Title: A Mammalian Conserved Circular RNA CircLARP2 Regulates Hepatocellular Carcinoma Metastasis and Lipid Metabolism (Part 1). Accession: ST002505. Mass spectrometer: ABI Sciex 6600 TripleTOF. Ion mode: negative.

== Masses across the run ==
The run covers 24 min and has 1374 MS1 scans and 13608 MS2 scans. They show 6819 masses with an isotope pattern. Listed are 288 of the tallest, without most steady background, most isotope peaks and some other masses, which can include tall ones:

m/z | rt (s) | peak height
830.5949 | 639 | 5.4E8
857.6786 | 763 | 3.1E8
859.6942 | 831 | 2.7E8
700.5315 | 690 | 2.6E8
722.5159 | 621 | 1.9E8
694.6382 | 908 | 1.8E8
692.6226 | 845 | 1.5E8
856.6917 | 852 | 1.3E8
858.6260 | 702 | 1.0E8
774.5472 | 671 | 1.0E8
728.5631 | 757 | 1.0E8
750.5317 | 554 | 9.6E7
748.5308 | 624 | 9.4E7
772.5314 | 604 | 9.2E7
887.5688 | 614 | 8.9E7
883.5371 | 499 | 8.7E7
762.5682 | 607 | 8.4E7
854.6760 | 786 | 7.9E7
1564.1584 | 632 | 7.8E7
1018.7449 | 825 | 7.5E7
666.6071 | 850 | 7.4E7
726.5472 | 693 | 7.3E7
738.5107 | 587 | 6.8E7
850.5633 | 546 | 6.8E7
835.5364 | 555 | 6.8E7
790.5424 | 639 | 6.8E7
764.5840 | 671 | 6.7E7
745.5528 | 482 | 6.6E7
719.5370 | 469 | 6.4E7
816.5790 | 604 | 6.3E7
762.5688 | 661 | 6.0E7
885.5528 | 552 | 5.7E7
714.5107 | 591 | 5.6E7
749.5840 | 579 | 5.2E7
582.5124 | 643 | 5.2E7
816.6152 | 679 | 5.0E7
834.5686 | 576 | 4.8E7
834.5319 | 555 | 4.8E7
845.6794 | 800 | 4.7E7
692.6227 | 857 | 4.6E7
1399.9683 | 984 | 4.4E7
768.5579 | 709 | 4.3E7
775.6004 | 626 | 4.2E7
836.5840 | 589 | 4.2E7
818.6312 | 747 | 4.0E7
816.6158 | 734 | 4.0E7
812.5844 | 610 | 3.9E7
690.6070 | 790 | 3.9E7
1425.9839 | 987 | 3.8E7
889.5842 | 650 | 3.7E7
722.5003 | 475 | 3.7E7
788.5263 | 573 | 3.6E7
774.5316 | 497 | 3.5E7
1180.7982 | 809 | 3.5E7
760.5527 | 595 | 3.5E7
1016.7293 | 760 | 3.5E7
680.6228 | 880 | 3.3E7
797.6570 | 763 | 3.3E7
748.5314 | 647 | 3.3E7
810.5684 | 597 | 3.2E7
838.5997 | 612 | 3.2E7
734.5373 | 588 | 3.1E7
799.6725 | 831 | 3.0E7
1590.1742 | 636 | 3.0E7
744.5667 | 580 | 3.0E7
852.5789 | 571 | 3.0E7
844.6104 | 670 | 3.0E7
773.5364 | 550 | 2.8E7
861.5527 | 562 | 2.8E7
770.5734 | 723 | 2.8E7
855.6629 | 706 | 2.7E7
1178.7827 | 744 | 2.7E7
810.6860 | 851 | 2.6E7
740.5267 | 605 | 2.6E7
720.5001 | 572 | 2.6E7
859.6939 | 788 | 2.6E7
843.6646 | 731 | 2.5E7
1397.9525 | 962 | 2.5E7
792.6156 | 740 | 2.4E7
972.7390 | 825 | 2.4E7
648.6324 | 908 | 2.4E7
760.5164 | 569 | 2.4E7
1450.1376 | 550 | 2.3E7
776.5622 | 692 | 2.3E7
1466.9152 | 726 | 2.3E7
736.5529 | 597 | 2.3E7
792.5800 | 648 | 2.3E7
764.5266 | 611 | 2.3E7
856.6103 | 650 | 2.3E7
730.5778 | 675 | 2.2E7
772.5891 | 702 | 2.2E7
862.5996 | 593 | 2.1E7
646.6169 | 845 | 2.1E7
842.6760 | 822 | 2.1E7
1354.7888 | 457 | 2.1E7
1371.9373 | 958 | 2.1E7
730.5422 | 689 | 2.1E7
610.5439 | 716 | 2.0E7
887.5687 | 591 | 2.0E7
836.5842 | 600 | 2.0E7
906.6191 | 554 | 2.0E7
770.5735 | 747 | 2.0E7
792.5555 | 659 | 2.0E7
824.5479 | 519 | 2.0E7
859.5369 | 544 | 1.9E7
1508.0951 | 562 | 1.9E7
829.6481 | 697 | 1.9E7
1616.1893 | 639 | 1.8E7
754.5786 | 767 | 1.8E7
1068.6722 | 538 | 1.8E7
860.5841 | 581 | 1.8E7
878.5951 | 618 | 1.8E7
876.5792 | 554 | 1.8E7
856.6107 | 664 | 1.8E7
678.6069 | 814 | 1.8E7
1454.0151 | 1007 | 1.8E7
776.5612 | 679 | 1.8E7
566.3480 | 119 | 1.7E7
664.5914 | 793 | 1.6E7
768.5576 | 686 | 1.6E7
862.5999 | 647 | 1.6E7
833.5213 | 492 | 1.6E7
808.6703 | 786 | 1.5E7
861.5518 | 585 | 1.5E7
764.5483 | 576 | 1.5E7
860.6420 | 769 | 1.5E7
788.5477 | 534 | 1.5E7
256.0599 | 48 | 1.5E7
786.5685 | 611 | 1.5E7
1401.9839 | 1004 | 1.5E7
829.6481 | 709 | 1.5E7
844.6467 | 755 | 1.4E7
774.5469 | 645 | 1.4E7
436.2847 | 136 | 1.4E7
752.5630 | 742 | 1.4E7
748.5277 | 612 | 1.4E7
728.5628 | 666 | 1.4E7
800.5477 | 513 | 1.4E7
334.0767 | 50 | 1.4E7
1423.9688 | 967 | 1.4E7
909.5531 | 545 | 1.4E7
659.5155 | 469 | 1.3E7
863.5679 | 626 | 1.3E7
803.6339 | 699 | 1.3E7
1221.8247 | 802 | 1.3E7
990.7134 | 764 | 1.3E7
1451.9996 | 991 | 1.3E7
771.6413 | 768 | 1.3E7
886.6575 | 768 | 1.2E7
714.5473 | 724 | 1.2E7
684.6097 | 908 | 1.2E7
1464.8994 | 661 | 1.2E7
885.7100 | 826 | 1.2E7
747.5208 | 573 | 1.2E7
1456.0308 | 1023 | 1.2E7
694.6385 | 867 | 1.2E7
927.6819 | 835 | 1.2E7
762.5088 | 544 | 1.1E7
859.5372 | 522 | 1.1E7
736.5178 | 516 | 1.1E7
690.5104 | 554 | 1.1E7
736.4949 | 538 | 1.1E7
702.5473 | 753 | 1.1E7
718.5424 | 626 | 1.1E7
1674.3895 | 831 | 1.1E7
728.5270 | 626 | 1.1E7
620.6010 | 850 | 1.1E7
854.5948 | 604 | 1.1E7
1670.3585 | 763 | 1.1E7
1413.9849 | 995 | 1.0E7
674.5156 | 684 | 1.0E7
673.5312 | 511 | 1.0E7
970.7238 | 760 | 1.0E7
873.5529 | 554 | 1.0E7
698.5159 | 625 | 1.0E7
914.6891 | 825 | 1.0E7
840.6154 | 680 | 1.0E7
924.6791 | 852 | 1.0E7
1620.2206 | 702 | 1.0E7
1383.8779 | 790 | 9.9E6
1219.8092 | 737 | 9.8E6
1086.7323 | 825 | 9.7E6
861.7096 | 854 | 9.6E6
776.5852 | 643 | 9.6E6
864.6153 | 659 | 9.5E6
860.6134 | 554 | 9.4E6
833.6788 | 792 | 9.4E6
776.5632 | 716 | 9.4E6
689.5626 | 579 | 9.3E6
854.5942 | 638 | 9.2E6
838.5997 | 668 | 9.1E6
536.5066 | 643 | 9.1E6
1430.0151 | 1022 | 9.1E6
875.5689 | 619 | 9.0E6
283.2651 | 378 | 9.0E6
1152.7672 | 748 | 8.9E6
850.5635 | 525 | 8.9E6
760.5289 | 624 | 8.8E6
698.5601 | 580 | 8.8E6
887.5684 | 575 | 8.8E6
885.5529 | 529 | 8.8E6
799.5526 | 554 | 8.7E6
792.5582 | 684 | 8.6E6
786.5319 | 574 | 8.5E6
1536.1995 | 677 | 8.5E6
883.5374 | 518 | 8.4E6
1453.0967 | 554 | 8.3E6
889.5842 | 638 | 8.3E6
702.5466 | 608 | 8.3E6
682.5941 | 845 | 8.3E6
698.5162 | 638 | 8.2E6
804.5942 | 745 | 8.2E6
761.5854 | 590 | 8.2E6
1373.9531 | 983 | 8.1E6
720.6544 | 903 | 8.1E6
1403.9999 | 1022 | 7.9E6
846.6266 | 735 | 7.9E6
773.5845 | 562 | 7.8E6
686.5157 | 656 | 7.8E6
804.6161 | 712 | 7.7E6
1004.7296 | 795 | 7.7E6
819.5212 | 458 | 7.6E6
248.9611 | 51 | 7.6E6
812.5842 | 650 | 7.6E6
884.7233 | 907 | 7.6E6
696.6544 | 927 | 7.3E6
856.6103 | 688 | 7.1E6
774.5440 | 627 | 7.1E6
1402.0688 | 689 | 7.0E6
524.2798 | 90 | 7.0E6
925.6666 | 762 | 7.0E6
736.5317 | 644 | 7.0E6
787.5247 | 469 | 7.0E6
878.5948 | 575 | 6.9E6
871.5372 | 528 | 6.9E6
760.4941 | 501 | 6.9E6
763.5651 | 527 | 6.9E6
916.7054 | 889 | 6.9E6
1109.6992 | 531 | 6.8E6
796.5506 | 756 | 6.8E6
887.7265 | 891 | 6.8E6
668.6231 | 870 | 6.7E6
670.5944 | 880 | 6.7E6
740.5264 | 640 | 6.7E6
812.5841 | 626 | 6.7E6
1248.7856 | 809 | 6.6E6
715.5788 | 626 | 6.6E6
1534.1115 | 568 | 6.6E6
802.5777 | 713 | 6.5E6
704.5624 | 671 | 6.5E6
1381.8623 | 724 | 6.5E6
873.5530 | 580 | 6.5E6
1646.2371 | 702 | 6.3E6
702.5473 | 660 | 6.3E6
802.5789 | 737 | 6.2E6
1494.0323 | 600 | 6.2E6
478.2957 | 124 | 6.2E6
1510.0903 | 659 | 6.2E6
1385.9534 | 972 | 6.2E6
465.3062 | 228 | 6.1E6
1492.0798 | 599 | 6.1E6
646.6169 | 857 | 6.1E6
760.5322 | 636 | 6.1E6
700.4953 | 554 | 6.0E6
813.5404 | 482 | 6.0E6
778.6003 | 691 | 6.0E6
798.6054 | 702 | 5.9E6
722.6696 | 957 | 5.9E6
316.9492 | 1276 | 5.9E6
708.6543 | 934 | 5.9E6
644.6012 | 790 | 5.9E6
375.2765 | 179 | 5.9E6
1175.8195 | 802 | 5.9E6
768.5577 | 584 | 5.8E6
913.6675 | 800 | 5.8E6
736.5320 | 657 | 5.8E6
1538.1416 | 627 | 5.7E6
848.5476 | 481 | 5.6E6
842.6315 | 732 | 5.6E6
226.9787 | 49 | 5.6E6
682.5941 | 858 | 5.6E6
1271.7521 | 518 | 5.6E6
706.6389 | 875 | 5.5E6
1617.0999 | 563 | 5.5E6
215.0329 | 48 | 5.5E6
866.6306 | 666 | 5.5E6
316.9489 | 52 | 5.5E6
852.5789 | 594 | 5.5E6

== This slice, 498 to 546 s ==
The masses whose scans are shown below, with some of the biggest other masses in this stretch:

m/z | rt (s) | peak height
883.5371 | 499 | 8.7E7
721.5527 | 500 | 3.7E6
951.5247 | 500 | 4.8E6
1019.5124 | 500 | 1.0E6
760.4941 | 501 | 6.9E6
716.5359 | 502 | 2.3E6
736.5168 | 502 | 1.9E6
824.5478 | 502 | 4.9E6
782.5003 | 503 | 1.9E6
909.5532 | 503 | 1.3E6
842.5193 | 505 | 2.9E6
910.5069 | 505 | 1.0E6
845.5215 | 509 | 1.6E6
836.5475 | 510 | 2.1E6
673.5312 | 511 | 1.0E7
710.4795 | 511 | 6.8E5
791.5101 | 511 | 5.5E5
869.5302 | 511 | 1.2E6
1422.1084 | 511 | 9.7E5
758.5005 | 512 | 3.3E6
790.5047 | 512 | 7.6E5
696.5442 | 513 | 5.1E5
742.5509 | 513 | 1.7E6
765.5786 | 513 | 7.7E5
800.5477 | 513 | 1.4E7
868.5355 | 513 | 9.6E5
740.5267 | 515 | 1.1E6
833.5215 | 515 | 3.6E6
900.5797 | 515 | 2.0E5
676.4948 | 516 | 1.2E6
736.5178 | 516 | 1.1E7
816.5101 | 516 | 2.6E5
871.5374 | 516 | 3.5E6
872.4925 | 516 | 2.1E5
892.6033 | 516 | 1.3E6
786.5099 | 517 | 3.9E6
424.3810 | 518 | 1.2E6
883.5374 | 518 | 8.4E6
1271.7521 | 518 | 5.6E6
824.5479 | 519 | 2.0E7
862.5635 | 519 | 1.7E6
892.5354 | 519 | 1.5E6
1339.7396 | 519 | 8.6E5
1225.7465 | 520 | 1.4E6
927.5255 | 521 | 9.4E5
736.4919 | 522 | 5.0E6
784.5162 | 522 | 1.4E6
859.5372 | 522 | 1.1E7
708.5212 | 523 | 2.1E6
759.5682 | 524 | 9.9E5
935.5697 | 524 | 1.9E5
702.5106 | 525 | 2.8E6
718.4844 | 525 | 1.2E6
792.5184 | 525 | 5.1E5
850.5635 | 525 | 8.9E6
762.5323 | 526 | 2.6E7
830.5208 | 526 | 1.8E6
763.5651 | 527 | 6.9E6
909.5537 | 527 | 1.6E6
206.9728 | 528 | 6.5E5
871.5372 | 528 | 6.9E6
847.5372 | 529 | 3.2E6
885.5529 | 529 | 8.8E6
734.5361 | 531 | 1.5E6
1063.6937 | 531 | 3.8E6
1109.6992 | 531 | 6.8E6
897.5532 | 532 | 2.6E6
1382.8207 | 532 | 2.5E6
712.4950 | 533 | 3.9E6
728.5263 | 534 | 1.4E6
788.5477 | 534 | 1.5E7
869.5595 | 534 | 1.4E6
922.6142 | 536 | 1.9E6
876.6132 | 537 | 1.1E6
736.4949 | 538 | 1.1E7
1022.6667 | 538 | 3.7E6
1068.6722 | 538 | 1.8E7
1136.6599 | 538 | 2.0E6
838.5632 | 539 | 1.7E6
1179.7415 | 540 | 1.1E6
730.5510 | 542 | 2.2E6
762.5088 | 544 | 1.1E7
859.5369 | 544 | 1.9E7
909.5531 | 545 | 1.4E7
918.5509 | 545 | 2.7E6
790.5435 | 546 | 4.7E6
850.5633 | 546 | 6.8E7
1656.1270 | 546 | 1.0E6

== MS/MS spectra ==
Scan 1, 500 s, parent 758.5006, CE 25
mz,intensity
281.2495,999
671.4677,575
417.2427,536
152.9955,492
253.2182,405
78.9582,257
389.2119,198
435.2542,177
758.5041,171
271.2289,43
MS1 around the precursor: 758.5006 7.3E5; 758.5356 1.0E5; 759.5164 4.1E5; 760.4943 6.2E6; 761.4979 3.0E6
Lipid: PS 16:1_18:1 (C40H74NO10P, [M-H]-). Chain lengths come from the fragments; sn-positions and double-bond positions are open.
Annotated peaks:
- 758.5041 precursor
- 671.4677 C37H68O8P- loss of C3H5NO2
- 435.2542 C21H40O7P-
- 417.2427 C21H38O6P-
- 389.2119 C19H34O6P-
- 281.2495 C18H33O2-
- 271.2289 C16H31O3-
- 253.2182 C16H29O2-
- 152.9955 C3H6O5P-

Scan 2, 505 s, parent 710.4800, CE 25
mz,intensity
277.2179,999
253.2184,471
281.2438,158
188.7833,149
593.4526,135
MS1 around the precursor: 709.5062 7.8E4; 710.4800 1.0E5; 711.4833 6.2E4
C39H69NO8P-; most likely C39H70NO8P as [M-H]-. No structure assigned. Class: Glycerophospholipids.
Annotated peaks:
- 277.2179 C18H29O2-
- 253.2184 C16H29O2-

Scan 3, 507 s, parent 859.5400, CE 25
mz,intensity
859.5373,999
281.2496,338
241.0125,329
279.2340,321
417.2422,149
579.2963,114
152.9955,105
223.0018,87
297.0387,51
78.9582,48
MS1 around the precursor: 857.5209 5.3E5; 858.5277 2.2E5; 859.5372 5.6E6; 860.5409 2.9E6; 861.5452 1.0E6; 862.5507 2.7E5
PI 18:1_18:2, C45H81O13P, [M-H]-; phosphatidylinositol by its class-specific fragments.
Annotated peaks:
- 859.5373 precursor
- 579.2963 C27H48O11P-
- 417.2422 C21H38O6P-
- 297.0387 C9H14O9P-
- 281.2496 C18H33O2-
- 279.2340 C18H31O2-
- 241.0125 C6H10O8P-
- 223.0018 C6H8O7P-
- 152.9955 C3H6O5P-

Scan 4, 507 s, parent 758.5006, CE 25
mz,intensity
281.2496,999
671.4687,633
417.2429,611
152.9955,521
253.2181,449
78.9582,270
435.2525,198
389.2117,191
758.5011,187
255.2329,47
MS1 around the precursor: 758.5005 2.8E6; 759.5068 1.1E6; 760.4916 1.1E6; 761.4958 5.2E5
Fragments are those of a phosphatidylserine. Mass fits PS 16:1_18:1, C40H74NO10P, as [M-H]-.
Annotated peaks:
- 758.5011 precursor
- 671.4687 C37H68O8P- loss of C3H5NO2
- 435.2525 C21H40O7P-
- 417.2429 C21H38O6P-
- 389.2117 C19H34O6P-
- 281.2496 C18H33O2-
- 255.2329 C16H31O2-
- 253.2181 C16H29O2-
- 152.9955 C3H6O5P-

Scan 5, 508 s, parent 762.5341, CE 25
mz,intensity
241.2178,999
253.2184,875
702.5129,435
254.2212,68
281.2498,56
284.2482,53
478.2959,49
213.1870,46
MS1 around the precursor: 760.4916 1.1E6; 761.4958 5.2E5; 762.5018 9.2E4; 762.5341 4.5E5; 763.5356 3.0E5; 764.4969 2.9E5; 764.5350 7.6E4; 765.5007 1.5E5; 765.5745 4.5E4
Level 3: PC 15:0_16:1 | C39H76NO8P | [M+HCOO]-. Double-bond positions are not determined.
Annotated peaks:
- 478.2959 C23H45NO7P-
- 281.2498 C18H33O2-
- 253.2184 C16H29O2-
- 241.2178 C15H29O2-
- 213.1870 C13H25O2-

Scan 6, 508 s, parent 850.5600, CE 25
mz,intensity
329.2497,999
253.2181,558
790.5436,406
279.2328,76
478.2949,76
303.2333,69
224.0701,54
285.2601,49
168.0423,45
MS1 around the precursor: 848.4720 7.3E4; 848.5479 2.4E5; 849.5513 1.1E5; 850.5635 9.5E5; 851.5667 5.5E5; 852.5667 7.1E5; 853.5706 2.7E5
C47H81NO10P-; most likely C46H80NO8P as [M+HCOO]-. No structure assigned. Class: Glycerophospholipids.
Annotated peaks:
- 790.5436 C45H77NO8P- loss of C2H4O2
- 478.2949 C23H45NO7P-
- 329.2497 C22H33O2-
- 303.2333 C20H31O2-
- 285.2601 C21H33-
- 279.2328 C18H31O2-
- 253.2181 C16H29O2-
- 224.0701 C7H15NO5P-

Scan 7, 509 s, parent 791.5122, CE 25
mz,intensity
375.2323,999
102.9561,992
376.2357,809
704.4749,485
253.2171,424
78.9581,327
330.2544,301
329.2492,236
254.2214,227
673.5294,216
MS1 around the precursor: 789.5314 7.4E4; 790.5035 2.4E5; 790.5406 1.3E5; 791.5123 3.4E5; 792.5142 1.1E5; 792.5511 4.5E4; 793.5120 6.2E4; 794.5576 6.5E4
Best ion formula, uncertain: C44H73NO9P-. The selected precursor is its M+1 isotope peak.

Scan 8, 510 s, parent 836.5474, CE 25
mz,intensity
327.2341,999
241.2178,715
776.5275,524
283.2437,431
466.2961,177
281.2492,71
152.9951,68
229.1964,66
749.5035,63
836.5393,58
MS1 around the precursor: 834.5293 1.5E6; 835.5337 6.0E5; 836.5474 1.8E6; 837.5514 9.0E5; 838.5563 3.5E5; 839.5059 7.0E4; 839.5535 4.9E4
The fragments point to phosphatidylcholine: PC 15:0_22:6, C45H78NO8P, [M+HCOO]-.
Annotated peaks:
- 836.5393 precursor
- 776.5275 C44H75NO8P- loss of C2H4O2
- 466.2961 C22H45NO7P-
- 327.2341 C22H31O2-
- 283.2437 C21H31-
- 281.2492 C18H33O2-
- 241.2178 C15H29O2-
- 229.1964 C17H25-

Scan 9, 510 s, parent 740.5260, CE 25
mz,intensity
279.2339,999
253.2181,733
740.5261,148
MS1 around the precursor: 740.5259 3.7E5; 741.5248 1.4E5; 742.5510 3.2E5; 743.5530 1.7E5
C41H75NO8P-; most likely C41H76NO8P as [M-H]-. No structure assigned. Class: Glycerophospholipids.
Annotated peaks:
- 740.5261 precursor
- 279.2339 C18H31O2-
- 253.2181 C16H29O2-

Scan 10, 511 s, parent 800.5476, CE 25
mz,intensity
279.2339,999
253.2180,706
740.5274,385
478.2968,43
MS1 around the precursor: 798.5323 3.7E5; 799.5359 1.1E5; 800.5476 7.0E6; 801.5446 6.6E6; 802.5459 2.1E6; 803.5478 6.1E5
PC 16:1_18:2, C42H78NO8P, [M+HCOO]-; phosphatidylcholine by its class-specific fragments.
Annotated peaks:
- 740.5274 C41H75NO8P- loss of C2H4O2
- 279.2339 C18H31O2-
- 253.2180 C16H29O2-

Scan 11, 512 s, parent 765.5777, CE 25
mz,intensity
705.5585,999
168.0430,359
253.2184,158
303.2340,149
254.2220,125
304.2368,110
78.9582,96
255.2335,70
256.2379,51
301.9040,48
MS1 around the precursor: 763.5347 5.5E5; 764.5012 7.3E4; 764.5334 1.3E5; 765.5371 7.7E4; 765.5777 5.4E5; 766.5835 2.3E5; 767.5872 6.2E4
Lipid SM 34:0;O3 (C39H81N2O7P, [M+HCOO]-); chains and positions are not fixed.
Annotated peaks:
- 705.5585 C38H78N2O7P- loss of C2H4O2
- 303.2340 C20H31O2-
- 255.2335 C16H31O2-
- 253.2184 C16H29O2-
- 168.0430 C4H11NO4P-

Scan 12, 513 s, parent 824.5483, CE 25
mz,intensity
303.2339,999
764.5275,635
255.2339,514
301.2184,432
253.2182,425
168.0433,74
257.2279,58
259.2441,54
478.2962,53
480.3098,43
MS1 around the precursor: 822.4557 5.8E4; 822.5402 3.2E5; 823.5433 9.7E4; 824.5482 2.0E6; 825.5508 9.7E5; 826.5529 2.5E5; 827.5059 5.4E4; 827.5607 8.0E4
phosphatidylcholine; PC 36:5; C44H78NO8P; [M+HCOO]-. Sum composition; the individual chains are not resolved.
Annotated peaks:
- 764.5275 C43H75NO8P- loss of C2H4O2
- 480.3098 C23H47NO7P-
- 478.2962 C23H45NO7P-
- 303.2339 C20H31O2-
- 301.2184 C20H29O2-
- 259.2441 C19H31-
- 257.2279 C19H29-
- 255.2339 C16H31O2-
- 253.2182 C16H29O2-
- 168.0433 C4H11NO4P-

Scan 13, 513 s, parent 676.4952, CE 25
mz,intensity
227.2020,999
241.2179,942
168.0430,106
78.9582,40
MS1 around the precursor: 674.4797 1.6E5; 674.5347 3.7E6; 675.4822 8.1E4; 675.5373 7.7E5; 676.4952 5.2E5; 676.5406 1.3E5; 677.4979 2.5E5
The ion is C36H71NO8P-. Class: Glycerophospholipids.
Annotated peaks:
- 241.2179 C15H29O2-
- 227.2020 C14H27O2-
- 168.0430 C4H11NO4P-

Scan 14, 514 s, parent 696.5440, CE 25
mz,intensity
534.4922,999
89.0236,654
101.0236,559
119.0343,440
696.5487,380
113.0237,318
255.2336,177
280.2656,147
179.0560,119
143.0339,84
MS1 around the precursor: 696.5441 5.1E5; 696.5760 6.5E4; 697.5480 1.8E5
Lipid HexCer 34:2;O2 (C40H75NO8, [M-H]-); chains and positions are not fixed.
Annotated peaks:
- 696.5487 precursor
- 534.4922 C34H64NO3-
- 280.2656 C18H34NO-
- 255.2336 C16H31O2-
- 179.0560 C6H11O6-
- 119.0343 C4H7O4-

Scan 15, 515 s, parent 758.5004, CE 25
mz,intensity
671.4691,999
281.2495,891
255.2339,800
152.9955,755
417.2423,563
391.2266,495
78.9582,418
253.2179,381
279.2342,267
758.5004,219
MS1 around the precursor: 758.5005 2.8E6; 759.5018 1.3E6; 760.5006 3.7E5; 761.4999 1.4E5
phosphatidylserine; PS 34:2; C40H74NO10P; [M-H]-.
Annotated peaks:
- 758.5004 precursor
- 671.4691 C37H68O8P- loss of C3H5NO2
- 417.2423 C21H38O6P-
- 391.2266 C19H36O6P-
- 281.2495 C18H33O2-
- 279.2342 C18H31O2-
- 255.2339 C16H31O2-
- 253.2179 C16H29O2-
- 152.9955 C3H6O5P-

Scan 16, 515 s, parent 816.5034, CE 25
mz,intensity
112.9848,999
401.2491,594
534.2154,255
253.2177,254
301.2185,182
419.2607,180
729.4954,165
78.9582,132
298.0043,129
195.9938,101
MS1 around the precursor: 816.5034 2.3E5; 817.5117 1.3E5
Probably PC 30:1, C38H74NO8P, as [M+CF3COO]-. This ion alone may not settle the call.
Annotated peaks:
- 253.2177 C16H29O2-
- 195.9938 C8H5O4P-•

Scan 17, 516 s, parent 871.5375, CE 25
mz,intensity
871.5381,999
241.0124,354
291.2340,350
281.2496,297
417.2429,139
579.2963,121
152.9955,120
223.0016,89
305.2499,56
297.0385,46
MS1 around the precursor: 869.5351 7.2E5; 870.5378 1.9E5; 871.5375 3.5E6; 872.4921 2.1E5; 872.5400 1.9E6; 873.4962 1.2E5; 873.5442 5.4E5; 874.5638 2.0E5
Fragments are those of a phosphatidylinositol. Mass fits PI 18:1_19:3, C46H81O13P, as [M-H]-.
Annotated peaks:
- 871.5381 precursor
- 579.2963 C27H48O11P-
- 417.2429 C21H38O6P-
- 305.2499 C20H33O2-
- 297.0385 C9H14O9P-
- 291.2340 C19H31O2-
- 281.2496 C18H33O2-
- 241.0124 C6H10O8P-
- 223.0016 C6H8O7P-
- 152.9955 C3H6O5P-

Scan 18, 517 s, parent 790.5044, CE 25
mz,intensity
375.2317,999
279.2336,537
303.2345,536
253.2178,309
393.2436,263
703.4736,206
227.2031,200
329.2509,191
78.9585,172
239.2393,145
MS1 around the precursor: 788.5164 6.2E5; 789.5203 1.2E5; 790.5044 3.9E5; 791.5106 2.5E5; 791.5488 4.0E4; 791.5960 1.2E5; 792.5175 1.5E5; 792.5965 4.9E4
Lipid PS O-38:7 (C44H74NO9P, [M-H]-); chains and positions are not fixed.
Annotated peaks:
- 703.4736 C41H68O7P- loss of C3H5NO2
- 393.2436 C26H33O3-
- 375.2317 C19H36O5P-
- 303.2345 C20H31O2-
- 279.2336 C18H31O2-
- 253.2178 C16H29O2-
- 239.2393 C16H31O-
- 227.2031 C14H27O2-
- 78.9585 O3P-

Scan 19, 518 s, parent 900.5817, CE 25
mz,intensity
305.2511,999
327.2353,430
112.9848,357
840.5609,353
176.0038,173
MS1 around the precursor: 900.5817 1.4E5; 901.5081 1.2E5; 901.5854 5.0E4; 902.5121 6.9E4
[M+HCOO]- of PC 20:3_22:6, C50H82NO8P (rule-based lipid annotation). Chain lengths come from the fragments; sn-positions and double-bond positions are open.

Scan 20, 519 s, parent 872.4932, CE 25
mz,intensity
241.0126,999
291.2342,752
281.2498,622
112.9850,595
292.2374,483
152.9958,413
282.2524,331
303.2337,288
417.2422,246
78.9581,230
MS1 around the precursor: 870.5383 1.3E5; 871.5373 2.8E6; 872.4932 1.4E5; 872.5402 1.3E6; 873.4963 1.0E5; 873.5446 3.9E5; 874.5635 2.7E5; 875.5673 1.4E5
This mass peaks at the same time as that of scan 1, and the two masses fit one molecule, C40H74NO10P, as [M-H]- there and [M+CF3COO]- here. The ion is then C42H74F3NO12P-.
Annotated peaks:
- 303.2337 C20H31O2-
- 281.2498 C18H33O2-

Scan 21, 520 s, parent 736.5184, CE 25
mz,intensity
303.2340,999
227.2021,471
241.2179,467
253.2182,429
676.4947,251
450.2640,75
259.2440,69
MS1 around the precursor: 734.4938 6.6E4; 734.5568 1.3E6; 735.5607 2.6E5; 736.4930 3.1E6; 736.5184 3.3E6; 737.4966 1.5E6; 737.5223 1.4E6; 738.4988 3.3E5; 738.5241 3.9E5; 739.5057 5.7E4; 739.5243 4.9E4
Fragments are those of a phosphatidylcholine. Mass fits PC 14:0_15:0, C37H74NO8P, as [M+HCOO]-.
Annotated peaks:
- 676.4947 C36H71NO8P- loss of C2H4O2
- 450.2640 C21H41NO7P-
- 303.2340 C20H31O2-
- 259.2440 C19H31-
- 253.2182 C16H29O2-
- 241.2179 C15H29O2-
- 227.2021 C14H27O2-

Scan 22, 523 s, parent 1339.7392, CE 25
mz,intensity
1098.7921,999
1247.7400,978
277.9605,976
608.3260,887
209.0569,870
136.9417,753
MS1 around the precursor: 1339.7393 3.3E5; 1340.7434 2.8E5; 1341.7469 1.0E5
Best ion formula, uncertain: C62H112N2NaO27-. This ion alone may not settle the call.

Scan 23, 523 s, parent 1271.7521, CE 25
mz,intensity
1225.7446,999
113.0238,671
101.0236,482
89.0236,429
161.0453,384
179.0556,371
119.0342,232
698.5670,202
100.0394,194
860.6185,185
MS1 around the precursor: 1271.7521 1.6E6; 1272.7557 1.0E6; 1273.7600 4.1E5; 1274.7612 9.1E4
The ion is C61H111N2O25-.

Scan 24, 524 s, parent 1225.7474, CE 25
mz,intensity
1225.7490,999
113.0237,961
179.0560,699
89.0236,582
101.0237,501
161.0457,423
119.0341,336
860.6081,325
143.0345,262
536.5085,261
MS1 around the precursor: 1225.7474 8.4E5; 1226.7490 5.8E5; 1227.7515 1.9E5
Comes out with scan 23, and together they fit one molecule, C60H110N2O23, as [M+HCOO]- there and [M-H]- here. The ion is then C60H109N2O23-.
Annotated peaks:
- 1225.7490 precursor
- 179.0560 C6H11O6-
- 161.0457 C6H9O5-
- 143.0345 C6H7O4-
- 101.0237 C4H5O3-

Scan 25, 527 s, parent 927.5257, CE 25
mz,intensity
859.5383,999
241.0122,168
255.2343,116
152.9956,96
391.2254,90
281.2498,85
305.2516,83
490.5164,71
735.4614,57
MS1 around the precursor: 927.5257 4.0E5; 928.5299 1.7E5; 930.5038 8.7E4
This mass peaks at the same time as that of scan 3, and the two masses fit one molecule, C45H81O13P, as [M-H]- there and [M-H+HCOONa]- here. Tentatively the lipid PI 36:3 (C45H81O13P, [M-H+HCOONa]-). This ion alone may not settle the call.
Annotated peaks:
- 859.5383 C45H80O13P- loss of CHNaO2
- 391.2254 C17H37NaO6P-
- 281.2498 C18H33O2-
- 255.2343 C16H31O2-

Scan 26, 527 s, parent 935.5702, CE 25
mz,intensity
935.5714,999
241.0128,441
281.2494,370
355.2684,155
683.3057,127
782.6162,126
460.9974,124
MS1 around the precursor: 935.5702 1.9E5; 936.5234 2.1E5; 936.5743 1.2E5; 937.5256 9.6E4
Best ion formula, uncertain: C51H84O13P-.
Annotated peaks:
- 935.5714 precursor
- 281.2494 C18H33O2-
- 241.0128 C6H10O8P-

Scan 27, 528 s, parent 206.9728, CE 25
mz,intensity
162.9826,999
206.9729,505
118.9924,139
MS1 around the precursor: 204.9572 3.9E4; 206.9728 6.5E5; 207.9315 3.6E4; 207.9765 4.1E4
Likely inorganic or metal-containing ion.

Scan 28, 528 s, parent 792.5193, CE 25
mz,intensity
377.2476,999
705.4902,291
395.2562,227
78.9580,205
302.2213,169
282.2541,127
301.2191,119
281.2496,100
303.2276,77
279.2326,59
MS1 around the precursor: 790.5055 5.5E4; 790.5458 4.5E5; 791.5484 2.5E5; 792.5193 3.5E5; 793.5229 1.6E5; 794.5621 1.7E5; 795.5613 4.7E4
Formula: undetermined. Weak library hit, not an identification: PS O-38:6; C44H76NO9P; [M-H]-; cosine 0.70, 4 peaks.

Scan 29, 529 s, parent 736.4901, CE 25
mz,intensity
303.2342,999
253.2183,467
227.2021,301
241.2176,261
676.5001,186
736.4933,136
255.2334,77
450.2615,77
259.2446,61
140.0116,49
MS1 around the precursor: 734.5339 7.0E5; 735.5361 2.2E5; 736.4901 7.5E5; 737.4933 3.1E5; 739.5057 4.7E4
Best ion formula, uncertain: C39H72NNaO8P-. This ion alone may not settle the call.
Annotated peaks:
- 736.4933 precursor
- 450.2615 C19H42NNaO7P-
- 303.2342 C20H31O2-
- 259.2446 C19H31-
- 255.2334 C16H31O2-
- 253.2183 C16H29O2-
- 241.2176 C15H29O2-
- 227.2021 C14H27O2-

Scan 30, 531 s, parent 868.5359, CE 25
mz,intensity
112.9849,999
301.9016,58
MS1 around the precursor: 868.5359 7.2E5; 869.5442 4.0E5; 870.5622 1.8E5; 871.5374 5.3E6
This mass peaks at the same time as that of scan 10, and the two masses fit one molecule, C42H78NO8P, as [M+HCOO]- there and [M+HCOO+HCOONa]- here. The ion is then C44H80NNaO12P-.

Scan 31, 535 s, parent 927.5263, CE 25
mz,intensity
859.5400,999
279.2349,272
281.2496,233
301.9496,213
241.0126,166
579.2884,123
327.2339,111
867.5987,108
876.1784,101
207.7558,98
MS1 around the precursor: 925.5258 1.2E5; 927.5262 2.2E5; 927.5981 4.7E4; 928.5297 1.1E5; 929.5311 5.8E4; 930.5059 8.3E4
This mass peaks at the same time as that of scan 3, and the two masses fit one molecule, C45H81O13P, as [M-H]- there and [M-H+HCOONa]- here. So this ion is probably C46H81NaO15P-.

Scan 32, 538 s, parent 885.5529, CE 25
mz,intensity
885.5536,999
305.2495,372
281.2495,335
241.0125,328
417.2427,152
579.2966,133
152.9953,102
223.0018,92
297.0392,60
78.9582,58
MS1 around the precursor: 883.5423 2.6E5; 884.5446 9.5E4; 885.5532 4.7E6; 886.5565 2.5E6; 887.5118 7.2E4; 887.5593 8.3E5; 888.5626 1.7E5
Lipid: PI 18:1_20:3 (C47H83O13P, [M-H]-).
Annotated peaks:
- 885.5536 precursor
- 579.2966 C27H48O11P-
- 417.2427 C21H38O6P-
- 305.2495 C20H33O2-
- 297.0392 C9H14O9P-
- 281.2495 C18H33O2-
- 241.0125 C6H10O8P-
- 223.0018 C6H8O7P-
- 152.9953 C3H6O5P-

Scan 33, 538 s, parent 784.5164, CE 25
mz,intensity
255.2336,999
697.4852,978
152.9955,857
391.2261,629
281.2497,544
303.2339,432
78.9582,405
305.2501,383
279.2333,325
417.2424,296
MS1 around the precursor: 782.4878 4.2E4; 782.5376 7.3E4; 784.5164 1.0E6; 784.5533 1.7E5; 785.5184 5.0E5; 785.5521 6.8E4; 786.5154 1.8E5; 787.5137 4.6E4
phosphatidylserine; PS 36:3; C42H76NO10P; [M-H]-. Only the total of carbons and double bonds is known.
Annotated peaks:
- 697.4852 C39H70O8P- loss of C3H5NO2
- 417.2424 C21H38O6P-
- 391.2261 C19H36O6P-
- 305.2501 C20H33O2-
- 303.2339 C20H31O2-
- 281.2497 C18H33O2-
- 279.2333 C18H31O2-
- 255.2336 C16H31O2-
- 152.9955 C3H6O5P-

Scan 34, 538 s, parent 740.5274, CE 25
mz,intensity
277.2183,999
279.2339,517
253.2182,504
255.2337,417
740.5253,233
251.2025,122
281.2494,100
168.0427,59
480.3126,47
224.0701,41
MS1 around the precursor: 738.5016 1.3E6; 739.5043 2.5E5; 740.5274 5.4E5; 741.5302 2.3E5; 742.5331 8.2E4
This mass peaks at the same time as that of scan 10, whose fragments include this mass, so it may be a piece formed before the scan. Going by this scan only: C41H75NO8P-; most likely C41H76NO8P as [M-H]-. No structure assigned. Class: Glycerophospholipids.
Annotated peaks:
- 740.5253 precursor
- 281.2494 C18H33O2-
- 279.2339 C18H31O2-
- 277.2183 C18H29O2-
- 255.2337 C16H31O2-
- 253.2182 C16H29O2-
- 251.2025 C16H27O2-
- 224.0701 C7H15NO5P-
- 168.0427 C4H11NO4P-
Possible structures for C41H76NO8P [M-H]- (probability):
- CCCCCC=CCC=CCCCCCCCC(=O)OCC(COP(=O)(O)OCCN(C)C)OC(=O)CCCCCCCC=CCCCCCC 0.13
- CCCCCC=CCC=CCCCCCCCC(=O)OC(COC(=O)CCCCCCCC=CCCCCCC)COP(=O)(O)OCCN(C)C 0.05
- other 0.82

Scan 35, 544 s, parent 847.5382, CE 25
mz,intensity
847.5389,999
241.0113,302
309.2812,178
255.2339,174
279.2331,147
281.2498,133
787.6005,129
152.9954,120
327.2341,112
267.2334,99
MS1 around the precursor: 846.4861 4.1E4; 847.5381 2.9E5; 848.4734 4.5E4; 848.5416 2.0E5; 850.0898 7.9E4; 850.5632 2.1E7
PI 35:2, C44H81O13P, [M-H]-; phosphatidylinositol by its class-specific fragments. Sum composition; the individual chains are not resolved.
Annotated peaks:
- 847.5389 precursor
- 327.2341 C22H31O2-
- 309.2812 C20H37O2-
- 281.2498 C18H33O2-
- 279.2331 C18H31O2-
- 267.2334 C17H31O2-
- 255.2339 C16H31O2-
- 152.9954 C3H6O5P-

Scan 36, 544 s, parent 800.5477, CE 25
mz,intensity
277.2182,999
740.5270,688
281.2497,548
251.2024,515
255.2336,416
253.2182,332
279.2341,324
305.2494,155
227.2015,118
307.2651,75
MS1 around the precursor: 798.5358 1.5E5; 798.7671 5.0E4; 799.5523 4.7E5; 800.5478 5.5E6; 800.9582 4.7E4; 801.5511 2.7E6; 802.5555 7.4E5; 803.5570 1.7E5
PC 34:3, C42H78NO8P, [M+HCOO]-; phosphatidylcholine by its class-specific fragments. Only the total of carbons and double bonds is known.
Annotated peaks:
- 740.5270 C41H75NO8P- loss of C2H4O2
- 307.2651 C20H35O2-
- 305.2494 C20H33O2-
- 281.2497 C18H33O2-
- 279.2341 C18H31O2-
- 277.2182 C18H29O2-
- 255.2336 C16H31O2-
- 253.2182 C16H29O2-
- 251.2024 C16H27O2-
- 227.2015 C14H27O2-

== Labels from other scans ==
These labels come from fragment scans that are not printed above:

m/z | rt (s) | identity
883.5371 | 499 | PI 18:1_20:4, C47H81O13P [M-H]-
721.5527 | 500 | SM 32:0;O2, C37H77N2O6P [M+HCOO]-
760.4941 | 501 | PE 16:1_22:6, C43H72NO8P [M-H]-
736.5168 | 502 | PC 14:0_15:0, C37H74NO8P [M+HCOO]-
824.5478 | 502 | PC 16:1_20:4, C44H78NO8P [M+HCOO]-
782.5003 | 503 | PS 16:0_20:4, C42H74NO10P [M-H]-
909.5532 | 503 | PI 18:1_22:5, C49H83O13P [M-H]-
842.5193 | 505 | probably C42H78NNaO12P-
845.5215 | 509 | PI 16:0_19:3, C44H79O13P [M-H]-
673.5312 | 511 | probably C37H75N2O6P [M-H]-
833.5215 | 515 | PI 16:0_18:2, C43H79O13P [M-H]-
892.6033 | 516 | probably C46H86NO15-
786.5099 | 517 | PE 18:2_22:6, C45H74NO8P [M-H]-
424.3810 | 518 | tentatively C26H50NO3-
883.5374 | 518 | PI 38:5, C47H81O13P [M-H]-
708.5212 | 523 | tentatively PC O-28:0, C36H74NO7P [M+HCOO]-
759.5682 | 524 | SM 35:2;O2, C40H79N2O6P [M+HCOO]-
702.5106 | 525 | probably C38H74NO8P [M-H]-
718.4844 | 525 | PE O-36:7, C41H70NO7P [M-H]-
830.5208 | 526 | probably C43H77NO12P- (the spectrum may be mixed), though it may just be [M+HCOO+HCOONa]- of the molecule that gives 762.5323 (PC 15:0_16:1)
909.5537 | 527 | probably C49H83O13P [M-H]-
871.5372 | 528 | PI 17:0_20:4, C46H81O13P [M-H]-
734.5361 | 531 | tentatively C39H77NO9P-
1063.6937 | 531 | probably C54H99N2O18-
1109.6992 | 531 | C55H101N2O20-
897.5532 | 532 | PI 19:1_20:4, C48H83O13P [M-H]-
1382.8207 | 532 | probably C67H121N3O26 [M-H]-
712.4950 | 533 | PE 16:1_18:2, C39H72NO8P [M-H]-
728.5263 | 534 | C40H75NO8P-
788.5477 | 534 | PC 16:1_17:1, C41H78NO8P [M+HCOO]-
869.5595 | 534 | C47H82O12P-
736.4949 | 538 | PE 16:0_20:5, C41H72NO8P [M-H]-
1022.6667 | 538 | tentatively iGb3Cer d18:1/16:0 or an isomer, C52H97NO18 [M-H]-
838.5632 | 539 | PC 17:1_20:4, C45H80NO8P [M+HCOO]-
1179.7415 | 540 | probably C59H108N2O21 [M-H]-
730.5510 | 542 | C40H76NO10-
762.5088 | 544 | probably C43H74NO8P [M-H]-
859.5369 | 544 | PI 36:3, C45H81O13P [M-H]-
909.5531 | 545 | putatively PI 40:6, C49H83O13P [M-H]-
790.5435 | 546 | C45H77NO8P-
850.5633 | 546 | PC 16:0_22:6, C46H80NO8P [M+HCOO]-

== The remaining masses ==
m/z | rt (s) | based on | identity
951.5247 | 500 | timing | probably [M-H+HCOONa]- of the molecule that gives 883.5371 (PI 18:1_20:4)
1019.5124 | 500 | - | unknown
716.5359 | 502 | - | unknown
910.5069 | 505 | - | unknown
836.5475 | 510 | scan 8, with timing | PC 15:0_22:6, C45H78NO8P [M+HCOO]-, though it may just be [M-H+CH3COONa]- of the molecule that gives 800.5477 (PC 16:1_18:2)
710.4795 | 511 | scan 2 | probably C39H70NO8P [M-H]-
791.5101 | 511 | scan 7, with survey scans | probably an isotope peak of 790.5047
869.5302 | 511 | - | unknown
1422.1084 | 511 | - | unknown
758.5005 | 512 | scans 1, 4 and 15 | PS 16:1_18:1, C40H74NO10P [M-H]-
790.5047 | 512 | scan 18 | PS O-38:7, C44H74NO9P [M-H]-
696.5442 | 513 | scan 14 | HexCer 34:2;O2, C40H75NO8 [M-H]-
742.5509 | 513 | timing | probably [M+HCOO]- of the molecule that gives 696.5442 (HexCer 34:2;O2)
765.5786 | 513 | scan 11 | SM 34:0;O3, C39H81N2O7P [M+HCOO]-
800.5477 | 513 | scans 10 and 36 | PC 16:1_18:2, C42H78NO8P [M+HCOO]-
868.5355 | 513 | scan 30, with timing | probably [M+HCOO+HCOONa]- of the molecule that gives 800.5477 (PC 16:1_18:2)
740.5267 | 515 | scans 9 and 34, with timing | C41H75NO8P-, probably an in-source fragment of the molecule that gives 800.5477 (PC 16:1_18:2)
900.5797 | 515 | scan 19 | PC 20:3_22:6, C50H82NO8P [M+HCOO]-
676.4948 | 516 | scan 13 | C36H71NO8P-
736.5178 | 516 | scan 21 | PC 14:0_15:0, C37H74NO8P [M+HCOO]-
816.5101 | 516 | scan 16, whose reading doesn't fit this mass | unknown
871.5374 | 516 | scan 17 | PI 18:1_19:3, C46H81O13P [M-H]-
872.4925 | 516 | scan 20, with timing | probably [M+CF3COO]- of the molecule that gives 758.5005 (PS 16:1_18:1)
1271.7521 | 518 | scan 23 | probably C61H111N2O25-, which with 1225.7465 and 1339.7396 fits [M+HCOO]- of C60H110N2O23
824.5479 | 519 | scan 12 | PC 36:5, C44H78NO8P [M+HCOO]-
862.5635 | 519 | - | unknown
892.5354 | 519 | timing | probably [M+HCOO+HCOONa]- of the molecule that gives 824.5479 (PC 36:5)
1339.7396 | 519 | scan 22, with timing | probably [M+HCOO+HCOONa]- of the molecule that gives 1271.7521 (C60H110N2O23)
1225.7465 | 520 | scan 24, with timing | probably [M-H]- of the molecule that gives 1271.7521 (C60H110N2O23)
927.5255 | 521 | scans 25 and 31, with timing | probably [M-H+HCOONa]- of the molecule that gives 859.5372 (PI 18:1_18:2)
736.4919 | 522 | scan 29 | tentatively C39H72NNaO8P-
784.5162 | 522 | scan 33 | PS 36:3, C42H76NO10P [M-H]-
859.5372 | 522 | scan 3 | PI 18:1_18:2, C45H81O13P [M-H]-
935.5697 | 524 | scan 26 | tentatively C51H84O13P-
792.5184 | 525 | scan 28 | unknown
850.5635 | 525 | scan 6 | probably C46H80NO8P [M+HCOO]-
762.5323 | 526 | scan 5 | PC 15:0_16:1, C39H76NO8P [M+HCOO]-
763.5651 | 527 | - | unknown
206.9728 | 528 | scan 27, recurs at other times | probably an inorganic or metal-containing ion (perhaps background, or a peak's tail)
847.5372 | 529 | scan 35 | PI 35:2, C44H81O13P [M-H]-
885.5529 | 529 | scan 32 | PI 18:1_20:3, C47H83O13P [M-H]-
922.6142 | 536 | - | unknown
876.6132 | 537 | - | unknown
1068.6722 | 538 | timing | probably [M+HCOO]- of the molecule that gives 1022.6667 (tentatively iGb3Cer d18:1/16:0 or an isomer)
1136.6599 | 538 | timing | probably [M+CF3COO]- of the molecule that gives 1022.6667 (tentatively iGb3Cer d18:1/16:0 or an isomer)
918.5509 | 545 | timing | probably [M+HCOO+HCOONa]- of the molecule that gives 850.5633 (PC 16:0_22:6)
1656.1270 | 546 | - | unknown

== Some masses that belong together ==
- At 499 s, 2 masses probably come from one molecule, PI 18:1_20:4 (C47H81O13P): 883.5371 [M-H]- and 951.5247 [M-H+HCOONa]-.
- At 512 s, 2 masses probably come from one molecule, PS 16:1_18:1 (C40H74NO10P): 758.5005 [M-H]- and 872.4925 [M+CF3COO]-.
- At 513 s, 3 masses probably come from one molecule, PC 16:1_18:2 (C42H78NO8P): 800.5477 [M+HCOO]-, 868.5355 [M+HCOO+HCOONa]- and 740.5267 fragment.
- At 513 s, 2 masses probably come from one molecule, HexCer 34:2;O2 (C40H75NO8): 696.5442 [M-H]- and 742.5509 [M+HCOO]-.
- At 518 s, 3 masses probably come from one molecule, C60H110N2O23: 1271.7521 [M+HCOO]-, 1225.7465 [M-H]- and 1339.7396 [M+HCOO+HCOONa]-.
- At 519 s, 2 masses probably come from one molecule, PC 36:5 (C44H78NO8P): 824.5479 [M+HCOO]- and 892.5354 [M+HCOO+HCOONa]-.
- At 522 s, 2 masses probably come from one molecule, PI 18:1_18:2 (C45H81O13P): 859.5372 [M-H]- and 927.5255 [M-H+HCOONa]-.
- At 538 s, 3 masses probably come from one molecule, tentatively iGb3Cer d18:1/16:0 or an isomer (C52H97NO18): 1022.6667 [M-H]-, 1068.6722 [M+HCOO]- and 1136.6599 [M+CF3COO]-.
- At 546 s, 2 masses probably come from one molecule, PC 16:0_22:6 (C46H80NO8P): 850.5633 [M+HCOO]- and 918.5509 [M+HCOO+HCOONa]-.